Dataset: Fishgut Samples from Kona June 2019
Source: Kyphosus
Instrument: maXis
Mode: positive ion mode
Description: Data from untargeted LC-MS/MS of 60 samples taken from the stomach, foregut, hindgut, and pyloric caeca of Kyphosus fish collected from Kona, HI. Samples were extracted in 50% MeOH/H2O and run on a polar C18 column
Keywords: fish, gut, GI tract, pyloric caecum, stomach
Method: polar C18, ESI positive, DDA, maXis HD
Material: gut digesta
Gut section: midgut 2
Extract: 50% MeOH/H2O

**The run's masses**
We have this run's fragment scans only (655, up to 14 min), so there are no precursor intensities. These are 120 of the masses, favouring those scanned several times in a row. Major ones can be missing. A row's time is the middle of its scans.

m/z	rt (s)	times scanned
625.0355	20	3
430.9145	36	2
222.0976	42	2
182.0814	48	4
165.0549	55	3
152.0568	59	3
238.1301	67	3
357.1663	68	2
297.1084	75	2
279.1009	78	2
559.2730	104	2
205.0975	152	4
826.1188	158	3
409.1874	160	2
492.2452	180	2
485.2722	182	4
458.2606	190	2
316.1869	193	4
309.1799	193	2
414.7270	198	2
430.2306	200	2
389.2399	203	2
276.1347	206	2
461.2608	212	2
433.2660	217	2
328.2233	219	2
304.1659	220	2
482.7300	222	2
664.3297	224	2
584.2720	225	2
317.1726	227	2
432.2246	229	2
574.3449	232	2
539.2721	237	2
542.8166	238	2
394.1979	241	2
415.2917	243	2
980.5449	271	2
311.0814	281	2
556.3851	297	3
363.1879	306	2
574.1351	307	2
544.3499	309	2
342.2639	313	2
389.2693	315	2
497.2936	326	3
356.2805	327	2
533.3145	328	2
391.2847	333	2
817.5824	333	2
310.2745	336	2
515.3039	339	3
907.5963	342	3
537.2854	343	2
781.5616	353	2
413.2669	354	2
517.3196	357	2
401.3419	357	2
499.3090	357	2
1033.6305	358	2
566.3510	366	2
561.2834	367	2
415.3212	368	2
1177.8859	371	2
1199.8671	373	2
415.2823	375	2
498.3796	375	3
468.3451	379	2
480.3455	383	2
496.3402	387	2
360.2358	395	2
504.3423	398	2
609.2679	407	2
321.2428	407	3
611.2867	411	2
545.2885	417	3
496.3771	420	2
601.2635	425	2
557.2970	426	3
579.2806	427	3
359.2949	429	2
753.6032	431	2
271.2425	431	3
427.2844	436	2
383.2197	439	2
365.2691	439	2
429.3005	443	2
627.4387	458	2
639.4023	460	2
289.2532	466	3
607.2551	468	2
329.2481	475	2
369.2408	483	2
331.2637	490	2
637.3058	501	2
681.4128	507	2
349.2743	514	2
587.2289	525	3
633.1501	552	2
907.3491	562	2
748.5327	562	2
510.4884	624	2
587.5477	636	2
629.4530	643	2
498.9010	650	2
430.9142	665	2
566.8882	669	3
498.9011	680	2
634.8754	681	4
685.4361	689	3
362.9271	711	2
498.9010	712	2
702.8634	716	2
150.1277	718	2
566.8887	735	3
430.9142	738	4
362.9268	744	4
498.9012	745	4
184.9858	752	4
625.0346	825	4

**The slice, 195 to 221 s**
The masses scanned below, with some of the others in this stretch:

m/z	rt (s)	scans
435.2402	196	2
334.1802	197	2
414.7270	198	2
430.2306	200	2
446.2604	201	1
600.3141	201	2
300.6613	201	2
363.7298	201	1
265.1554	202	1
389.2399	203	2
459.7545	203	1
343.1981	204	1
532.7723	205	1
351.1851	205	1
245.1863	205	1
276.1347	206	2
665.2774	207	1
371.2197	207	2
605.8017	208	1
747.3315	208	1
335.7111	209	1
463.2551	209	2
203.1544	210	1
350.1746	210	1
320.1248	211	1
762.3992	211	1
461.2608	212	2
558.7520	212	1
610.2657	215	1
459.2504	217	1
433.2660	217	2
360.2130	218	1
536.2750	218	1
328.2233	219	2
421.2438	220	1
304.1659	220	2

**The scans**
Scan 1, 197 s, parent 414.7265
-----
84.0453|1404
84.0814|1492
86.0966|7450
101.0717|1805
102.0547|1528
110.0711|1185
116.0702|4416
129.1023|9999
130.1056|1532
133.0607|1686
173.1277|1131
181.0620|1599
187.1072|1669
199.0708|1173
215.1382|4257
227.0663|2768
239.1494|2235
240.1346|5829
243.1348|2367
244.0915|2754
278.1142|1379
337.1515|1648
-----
By mass alone: 129.1023 C6H13N2O+, 116.0702 C5H10NO2+, 110.0711 C5H8N3+, 102.0547 C4H8NO2+, 101.0717 C4H9N2O+, 86.0966 C5H12N+, 84.0814 C5H10N+. Commonly read as 86.0966 (leucine or isoleucine immonium), though other structures fit.

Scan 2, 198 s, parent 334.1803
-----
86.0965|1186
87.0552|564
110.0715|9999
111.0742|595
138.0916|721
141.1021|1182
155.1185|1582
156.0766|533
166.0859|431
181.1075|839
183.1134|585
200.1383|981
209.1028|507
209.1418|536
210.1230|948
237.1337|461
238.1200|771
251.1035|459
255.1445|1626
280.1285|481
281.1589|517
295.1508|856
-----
C14H28N3O4S+; most likely C14H27N3O4S as [M+H]+. No structure assigned. This scan alone may not settle the call.
Ranked candidates for C14H27N3O4S [M+H]+:
Ala-Ile-Met, CCC(C)C(NC(=O)C(C)N)C(=O)NC(CCSC)C(=O)O (26%)
Ala-Leu-Met, CSCCC(NC(=O)C(CC(C)C)NC(=O)C(C)N)C(=O)O (7%)
none of these (67%)
Peak assignments:
m/z 210.1230 C10H16N3O2+
m/z 183.1134 C9H15N2O2+
m/z 166.0859 C9H12NO2+
m/z 156.0766 C6H10N3O2+
m/z 155.1185 C8H15N2O+
m/z 141.1021 C7H13N2O+
m/z 138.0916 C8H12NO+
m/z 110.0715 C5H8N3+
m/z 87.0552 C3H7N2O+
m/z 86.0965 C5H12N+

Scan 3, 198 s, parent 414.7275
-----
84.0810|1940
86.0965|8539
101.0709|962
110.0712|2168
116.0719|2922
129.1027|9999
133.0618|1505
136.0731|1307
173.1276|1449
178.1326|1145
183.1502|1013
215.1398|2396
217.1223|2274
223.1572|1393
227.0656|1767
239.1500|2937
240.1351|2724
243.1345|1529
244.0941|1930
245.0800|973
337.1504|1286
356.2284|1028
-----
By mass alone: 129.1027 C6H13N2O+, 110.0712 C5H8N3+, 101.0709 C4H9N2O+, 86.0965 C5H12N+, 84.0810 C5H10N+. Commonly read as 110.0712 (histidine immonium), 86.0965 (leucine or isoleucine immonium), 84.0810 (lysine or pipecolate immonium), though other structures fit.

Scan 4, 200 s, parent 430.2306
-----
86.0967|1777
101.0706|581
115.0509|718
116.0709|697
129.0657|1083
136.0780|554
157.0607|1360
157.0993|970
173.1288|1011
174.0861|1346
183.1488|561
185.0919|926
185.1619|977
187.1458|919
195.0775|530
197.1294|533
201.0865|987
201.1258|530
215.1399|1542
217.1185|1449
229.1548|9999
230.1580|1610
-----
C18H32N5O7+; most likely C18H31N5O7 as [M+H]+. No structure assigned.
Peak assignments:
m/z 229.1548 C11H21N2O3+
m/z 217.1185 C9H17N2O4+
m/z 215.1399 C10H19N2O3+
m/z 201.0865 C8H13N2O4+
m/z 197.1294 C10H17N2O2+
m/z 195.0775 C9H11N2O3+
m/z 185.0919 C8H13N2O3+
m/z 183.1488 C10H19N2O+
m/z 173.1288 C8H17N2O2+
m/z 157.0607 C6H9N2O3+
m/z 129.0657 C5H9N2O2+
m/z 116.0709 C5H10NO2+
m/z 115.0509 C4H7N2O2+
m/z 101.0706 C4H9N2O+
m/z 86.0967 C5H12N+

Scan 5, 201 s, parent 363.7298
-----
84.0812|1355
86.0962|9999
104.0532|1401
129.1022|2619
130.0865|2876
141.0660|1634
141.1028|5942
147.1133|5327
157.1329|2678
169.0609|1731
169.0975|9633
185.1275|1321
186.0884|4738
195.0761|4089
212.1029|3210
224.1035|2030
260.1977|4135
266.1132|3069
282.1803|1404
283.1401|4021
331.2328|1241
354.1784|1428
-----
By mass alone: 147.1133 C6H15N2O2+, 141.1028 C7H13N2O+, 141.0660 C6H9N2O2+, 130.0865 C6H12NO2+, 129.1022 C6H13N2O+, 86.0962 C5H12N+, 84.0812 C5H10N+. Commonly read as 86.0962 (leucine or isoleucine immonium), though other structures fit.

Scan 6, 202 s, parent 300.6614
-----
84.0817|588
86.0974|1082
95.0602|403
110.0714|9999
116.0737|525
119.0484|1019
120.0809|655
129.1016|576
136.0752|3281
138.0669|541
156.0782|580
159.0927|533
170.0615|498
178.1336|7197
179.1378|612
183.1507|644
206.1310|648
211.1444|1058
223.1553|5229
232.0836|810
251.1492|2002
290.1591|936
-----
Not annotated.

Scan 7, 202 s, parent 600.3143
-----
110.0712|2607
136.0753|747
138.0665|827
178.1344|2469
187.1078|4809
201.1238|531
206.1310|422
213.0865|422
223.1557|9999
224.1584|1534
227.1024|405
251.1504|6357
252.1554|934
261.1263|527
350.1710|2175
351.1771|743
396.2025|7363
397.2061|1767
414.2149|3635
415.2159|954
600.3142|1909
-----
C29H42N7O7+; most likely C29H41N7O7 as [M+H]+. No structure assigned. Likely class: Polypeptides.
Ranked candidates for C29H41N7O7 [M+H]+:
CCC(C)C(NC(=O)C(N)Cc1cnc[nH]1)C(=O)NC(Cc1ccc(O)cc1)C(=O)N1CCCC1C(=O)NC(C)C(=O)O (in silico) (10%)
CC(C)CC(NC(=O)C(N)Cc1cnc[nH]1)C(=O)NC(Cc1ccc(O)cc1)C(=O)N1CCCC1C(=O)NC(C)C(=O)O (in silico) (4%)
none of these (86%)
Peak assignments:
m/z 600.3142 precursor
m/z 414.2149 C21H28N5O4+
m/z 350.1710 C17H24N3O5+
m/z 251.1504 C12H19N4O2+
m/z 227.1024 C10H15N2O4+
m/z 223.1557 C11H19N4O+
m/z 213.0865 C9H13N2O4+
m/z 201.1238 C9H17N2O3+
m/z 187.1078 C8H15N2O3+
m/z 178.1344 C10H16N3+
m/z 138.0665 C6H8N3O+
m/z 136.0753 C8H10NO+
m/z 110.0712 C5H8N3+

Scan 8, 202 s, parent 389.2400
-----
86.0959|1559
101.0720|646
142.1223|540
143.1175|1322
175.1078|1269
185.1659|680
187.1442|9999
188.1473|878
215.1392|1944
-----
C17H33N4O6+; most likely C17H32N4O6 as [M+H]+. No structure assigned.
Peak assignments:
m/z 215.1392 C10H19N2O3+
m/z 187.1442 C9H19N2O2+
m/z 185.1659 C10H21N2O+
m/z 175.1078 C7H15N2O3+
m/z 143.1175 C7H15N2O+
m/z 142.1223 C8H16NO+
m/z 101.0720 C4H9N2O+
m/z 86.0959 C5H12N+

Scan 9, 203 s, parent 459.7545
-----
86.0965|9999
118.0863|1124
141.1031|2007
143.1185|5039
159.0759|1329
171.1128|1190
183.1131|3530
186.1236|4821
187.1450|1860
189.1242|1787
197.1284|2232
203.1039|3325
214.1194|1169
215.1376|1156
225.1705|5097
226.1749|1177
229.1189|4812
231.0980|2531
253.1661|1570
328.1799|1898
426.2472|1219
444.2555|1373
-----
By mass alone: 171.1128 C8H15N2O2+, 143.1185 C7H15N2O+, 118.0863 C5H12NO2+, 86.0965 C5H12N+. Commonly read as 86.0965 (leucine or isoleucine immonium), though other structures fit.

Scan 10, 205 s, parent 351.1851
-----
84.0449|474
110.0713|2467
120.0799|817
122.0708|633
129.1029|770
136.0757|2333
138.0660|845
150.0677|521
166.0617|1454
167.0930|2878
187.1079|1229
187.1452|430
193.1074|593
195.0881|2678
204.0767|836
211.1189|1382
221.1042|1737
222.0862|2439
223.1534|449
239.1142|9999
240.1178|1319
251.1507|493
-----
By mass alone: 167.0930 C7H11N4O+, 138.0660 C6H8N3O+, 136.0757 C8H10NO+, 129.1029 C6H13N2O+, 122.0708 C6H8N3+, 110.0713 C5H8N3+. Commonly read as 136.0757 (tyrosine immonium), 110.0713 (histidine immonium), though other structures fit.

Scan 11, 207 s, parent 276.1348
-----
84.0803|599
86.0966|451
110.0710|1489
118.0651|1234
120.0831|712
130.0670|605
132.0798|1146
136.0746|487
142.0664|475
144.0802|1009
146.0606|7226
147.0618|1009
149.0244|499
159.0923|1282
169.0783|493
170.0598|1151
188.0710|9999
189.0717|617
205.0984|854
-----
[M+H]+ of C14H17N3O3; probably Alanyl-tryptophan, CC(N)C(=O)NC(Cc1c[nH]c2ccccc12)C(=O)O or a near isomer. Likely class: Carboxylic acids and derivatives.
Peak assignments:
m/z 188.0710 C11H10NO2+ loss of C3H8N2O
m/z 170.0598 C11H8NO+
m/z 159.0923 C10H11N2+
m/z 149.0244 C8H5O3+
m/z 146.0606 C9H8NO+
m/z 144.0802 C10H10N+
m/z 118.0651 C8H8N+
m/z 110.0710 C5H8N3+
m/z 86.0966 C5H12N+
m/z 84.0803 C5H10N+

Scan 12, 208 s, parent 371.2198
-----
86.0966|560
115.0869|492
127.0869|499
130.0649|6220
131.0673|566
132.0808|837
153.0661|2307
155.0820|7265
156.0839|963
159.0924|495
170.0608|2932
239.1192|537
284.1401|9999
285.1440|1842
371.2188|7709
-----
Best ion formula, uncertain: C19H27N6O2+.
Peak assignments:
m/z 371.2188 precursor
m/z 284.1401 C16H18N3O2+ loss of C3H9N3
m/z 170.0608 C11H8NO+
m/z 159.0924 C10H11N2+
m/z 155.0820 C7H11N2O2+
m/z 153.0661 C7H9N2O2+
m/z 132.0808 C9H10N+
m/z 130.0649 C9H8N+
m/z 127.0869 C6H11N2O+
m/z 115.0869 C5H11N2O+
m/z 86.0966 C5H12N+

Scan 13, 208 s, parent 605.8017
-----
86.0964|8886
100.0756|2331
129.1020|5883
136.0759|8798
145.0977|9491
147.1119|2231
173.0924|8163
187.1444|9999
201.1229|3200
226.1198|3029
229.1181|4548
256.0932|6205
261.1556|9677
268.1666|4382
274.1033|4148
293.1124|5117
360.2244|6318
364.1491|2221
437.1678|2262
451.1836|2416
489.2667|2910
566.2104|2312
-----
By mass alone: 173.0924 C7H13N2O3+, 145.0977 C6H13N2O2+, 136.0759 C8H10NO+, 100.0756 C5H10NO+, 86.0964 C5H12N+. Commonly read as 136.0759 (tyrosine immonium), 86.0964 (leucine or isoleucine immonium), though other structures fit.

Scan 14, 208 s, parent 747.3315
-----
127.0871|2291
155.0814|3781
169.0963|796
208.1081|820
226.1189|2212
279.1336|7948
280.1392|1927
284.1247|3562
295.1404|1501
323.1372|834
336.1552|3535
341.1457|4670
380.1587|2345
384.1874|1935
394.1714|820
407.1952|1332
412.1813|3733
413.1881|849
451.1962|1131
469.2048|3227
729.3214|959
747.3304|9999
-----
Neutral losses: H2O to 729.3214. By mass alone: 155.0814 C7H11N2O2+, 127.0871 C6H11N2O+.

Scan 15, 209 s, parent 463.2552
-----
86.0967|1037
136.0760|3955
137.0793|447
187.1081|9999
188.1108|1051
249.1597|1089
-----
Ion formula C23H35N4O6+; adduct and structure open. Likely class: Polypeptides.
Peak assignments:
m/z 249.1597 C14H21N2O2+
m/z 187.1081 C8H15N2O3+
m/z 136.0760 C8H10NO+
m/z 86.0967 C5H12N+

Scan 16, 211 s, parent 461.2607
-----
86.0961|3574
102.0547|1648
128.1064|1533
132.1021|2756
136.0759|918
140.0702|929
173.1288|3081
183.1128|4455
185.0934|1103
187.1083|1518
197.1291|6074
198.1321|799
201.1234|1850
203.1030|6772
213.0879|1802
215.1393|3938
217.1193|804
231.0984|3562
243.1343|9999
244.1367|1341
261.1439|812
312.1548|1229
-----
C20H37N4O8+; most likely C20H36N4O8 as [M+H]+. No structure assigned.
Ranked candidates for C20H36N4O8 [M+H]+:
CC(C)CC(NC(=O)C(CCC(=O)O)NC(=O)C(NC(=O)C(N)C(C)C)C(C)O)C(=O)O (in silico) (9%)
CCC(C)C(NC(=O)C(CCC(=O)O)NC(=O)C(NC(=O)C(N)C(C)C)C(C)O)C(=O)O (in silico) (6%)
none of these (85%)
Peak assignments:
m/z 312.1548 C14H22N3O5+
m/z 261.1439 C11H21N2O5+
m/z 243.1343 C11H19N2O4+
m/z 231.0984 C9H15N2O5+
m/z 217.1193 C9H17N2O4+
m/z 215.1393 C10H19N2O3+
m/z 213.0879 C9H13N2O4+
m/z 203.1030 C8H15N2O4+
m/z 201.1234 C9H17N2O3+
m/z 197.1291 C10H17N2O2+
m/z 187.1083 C8H15N2O3+
m/z 183.1128 C9H15N2O2+
m/z 173.1288 C8H17N2O2+
m/z 140.0702 C7H10NO2+
m/z 136.0759 C8H10NO+
m/z 132.1021 C6H14NO2+
m/z 128.1064 C7H14NO+
m/z 102.0547 C4H8NO2+
m/z 86.0961 C5H12N+

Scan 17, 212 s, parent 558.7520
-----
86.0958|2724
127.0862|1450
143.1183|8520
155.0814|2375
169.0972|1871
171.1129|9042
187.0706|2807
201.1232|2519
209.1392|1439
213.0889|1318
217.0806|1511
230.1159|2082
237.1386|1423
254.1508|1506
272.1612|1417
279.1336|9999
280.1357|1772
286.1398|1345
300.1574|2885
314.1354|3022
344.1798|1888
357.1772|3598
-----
By mass alone: 171.1129 C8H15N2O2+, 169.0972 C8H13N2O2+, 155.0814 C7H11N2O2+, 143.1183 C7H15N2O+.

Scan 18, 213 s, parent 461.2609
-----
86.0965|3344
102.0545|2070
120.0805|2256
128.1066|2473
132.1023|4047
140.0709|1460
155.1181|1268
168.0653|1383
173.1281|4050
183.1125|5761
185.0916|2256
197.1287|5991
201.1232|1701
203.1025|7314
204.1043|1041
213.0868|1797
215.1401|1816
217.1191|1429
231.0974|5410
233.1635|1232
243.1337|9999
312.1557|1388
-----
C20H37N4O8+; most likely C20H36N4O8 as [M+H]+. No structure assigned.
Ranked candidates for C20H36N4O8 [M+H]+:
CC(C)CC(NC(=O)C(CCC(=O)O)NC(=O)C(NC(=O)C(N)C(C)C)C(C)O)C(=O)O (in silico) (9%)
CCC(C)C(NC(=O)C(CCC(=O)O)NC(=O)C(NC(=O)C(N)C(C)C)C(C)O)C(=O)O (in silico) (6%)
none of these (85%)
Peak assignments:
m/z 312.1557 C14H22N3O5+
m/z 243.1337 C11H19N2O4+
m/z 231.0974 C9H15N2O5+
m/z 217.1191 C9H17N2O4+
m/z 215.1401 C10H19N2O3+
m/z 213.0868 C9H13N2O4+
m/z 203.1025 C8H15N2O4+
m/z 201.1232 C9H17N2O3+
m/z 197.1287 C10H17N2O2+
m/z 185.0916 C8H13N2O3+
m/z 183.1125 C9H15N2O2+
m/z 173.1281 C8H17N2O2+
m/z 168.0653 C8H10NO3+
m/z 155.1181 C8H15N2O+
m/z 140.0709 C7H10NO2+
m/z 132.1023 C6H14NO2+
m/z 128.1066 C7H14NO+
m/z 120.0805 C8H10N+
m/z 102.0545 C4H8NO2+
m/z 86.0965 C5H12N+

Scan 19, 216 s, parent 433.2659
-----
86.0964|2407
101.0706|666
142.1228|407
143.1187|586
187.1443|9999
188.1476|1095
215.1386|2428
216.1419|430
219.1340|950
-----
C19H37N4O7+; most likely C19H36N4O7 as [M+H]+. No structure assigned. Likely class: Polypeptides.
Peak assignments:
m/z 219.1340 C9H19N2O4+
m/z 215.1386 C10H19N2O3+
m/z 187.1443 C9H19N2O2+
m/z 143.1187 C7H15N2O+
m/z 142.1228 C8H16NO+
m/z 101.0706 C4H9N2O+
m/z 86.0964 C5H12N+

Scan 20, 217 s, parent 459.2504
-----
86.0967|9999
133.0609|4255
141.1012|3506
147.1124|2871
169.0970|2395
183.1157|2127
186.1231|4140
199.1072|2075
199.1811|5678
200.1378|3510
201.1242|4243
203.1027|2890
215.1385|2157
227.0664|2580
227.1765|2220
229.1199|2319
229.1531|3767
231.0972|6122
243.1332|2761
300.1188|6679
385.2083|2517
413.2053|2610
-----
By mass alone: 147.1124 C6H15N2O2+, 86.0967 C5H12N+. Commonly read as 86.0967 (leucine or isoleucine immonium), though other structures fit.

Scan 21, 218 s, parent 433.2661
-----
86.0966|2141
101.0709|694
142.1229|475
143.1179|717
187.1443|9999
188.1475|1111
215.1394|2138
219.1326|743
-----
C19H37N4O7+; most likely C19H36N4O7 as [M+H]+. No structure assigned. Likely class: Polypeptides.
Peak assignments:
m/z 215.1394 C10H19N2O3+
m/z 187.1443 C9H19N2O2+
m/z 143.1179 C7H15N2O+
m/z 142.1229 C8H16NO+
m/z 101.0709 C4H9N2O+
m/z 86.0966 C5H12N+

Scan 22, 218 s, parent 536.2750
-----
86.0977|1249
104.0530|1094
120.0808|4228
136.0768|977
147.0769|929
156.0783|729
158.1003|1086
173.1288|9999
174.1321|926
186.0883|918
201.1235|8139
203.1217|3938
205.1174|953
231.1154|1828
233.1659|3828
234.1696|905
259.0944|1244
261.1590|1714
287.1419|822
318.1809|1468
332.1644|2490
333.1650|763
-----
By mass alone: 173.1288 C8H17N2O2+, 147.0769 C5H11N2O3+, 120.0808 C8H10N+. Commonly read as 120.0808 (phenylalanine immonium), though other structures fit.

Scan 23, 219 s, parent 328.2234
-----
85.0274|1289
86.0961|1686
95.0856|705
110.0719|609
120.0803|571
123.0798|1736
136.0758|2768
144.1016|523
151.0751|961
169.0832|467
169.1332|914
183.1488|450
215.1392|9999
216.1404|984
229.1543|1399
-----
C16H30N3O4+; most likely C16H29N3O4 as [M+H]+. No structure assigned.
Peak assignments:
m/z 229.1543 C11H21N2O3+ loss of C5H9NO
m/z 215.1392 C10H19N2O3+
m/z 183.1488 C10H19N2O+
m/z 169.1332 C9H17N2O+
m/z 151.0751 C9H11O2+
m/z 144.1016 C7H14NO2+
m/z 136.0758 C8H10NO+
m/z 123.0798 C8H11O+
m/z 120.0803 C8H10N+
m/z 110.0719 C5H8N3+
m/z 95.0856 C7H11+
m/z 86.0961 C5H12N+

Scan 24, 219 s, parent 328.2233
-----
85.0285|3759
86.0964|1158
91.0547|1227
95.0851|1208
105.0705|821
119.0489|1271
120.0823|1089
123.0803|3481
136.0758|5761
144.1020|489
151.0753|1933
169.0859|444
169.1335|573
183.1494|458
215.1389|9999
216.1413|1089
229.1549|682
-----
C16H30N3O4+; most likely C16H29N3O4 as [M+H]+. No structure assigned.
Peak assignments:
m/z 229.1549 C11H21N2O3+ loss of C5H9NO
m/z 215.1389 C10H19N2O3+
m/z 183.1494 C10H19N2O+
m/z 169.1335 C9H17N2O+
m/z 169.0859 C9H13O3+
m/z 151.0753 C9H11O2+
m/z 144.1020 C7H14NO2+
m/z 136.0758 C8H10NO+
m/z 123.0803 C8H11O+
m/z 119.0489 C8H7O+
m/z 105.0705 C8H9+
m/z 95.0851 C7H11+
m/z 91.0547 C7H7+
m/z 86.0964 C5H12N+
m/z 85.0285 C4H5O2+

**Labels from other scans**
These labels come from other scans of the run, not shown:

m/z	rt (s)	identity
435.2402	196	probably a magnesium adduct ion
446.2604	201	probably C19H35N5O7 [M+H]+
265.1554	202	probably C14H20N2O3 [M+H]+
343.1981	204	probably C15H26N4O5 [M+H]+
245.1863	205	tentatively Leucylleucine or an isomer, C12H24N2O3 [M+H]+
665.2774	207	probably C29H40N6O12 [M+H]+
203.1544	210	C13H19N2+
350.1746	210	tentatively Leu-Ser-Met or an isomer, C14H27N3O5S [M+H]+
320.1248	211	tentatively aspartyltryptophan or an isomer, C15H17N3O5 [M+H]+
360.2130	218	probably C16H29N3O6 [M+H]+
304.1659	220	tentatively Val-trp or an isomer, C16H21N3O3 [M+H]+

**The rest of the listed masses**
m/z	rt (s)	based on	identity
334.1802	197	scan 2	probably C14H27N3O4S [M+H]+
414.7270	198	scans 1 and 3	not assigned
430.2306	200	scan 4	probably C18H31N5O7 [M+H]+
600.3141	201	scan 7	probably C29H41N7O7 [M+H]+
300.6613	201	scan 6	not assigned
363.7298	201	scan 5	not assigned
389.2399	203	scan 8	probably C17H32N4O6 [M+H]+
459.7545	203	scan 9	not assigned
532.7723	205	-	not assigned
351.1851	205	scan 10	not assigned
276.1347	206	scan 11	likely Alanyl-tryptophan or an isomer, C14H17N3O3 [M+H]+
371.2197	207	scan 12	tentatively C19H27N6O2+
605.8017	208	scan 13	not assigned
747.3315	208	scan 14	not assigned
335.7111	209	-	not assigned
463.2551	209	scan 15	C23H35N4O6+
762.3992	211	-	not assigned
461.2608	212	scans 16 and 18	probably C20H36N4O8 [M+H]+
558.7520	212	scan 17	not assigned
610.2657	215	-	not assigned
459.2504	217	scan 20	not assigned
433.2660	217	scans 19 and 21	probably C19H36N4O7 [M+H]+
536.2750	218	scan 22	not assigned
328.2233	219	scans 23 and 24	probably C16H29N3O4 [M+H]+
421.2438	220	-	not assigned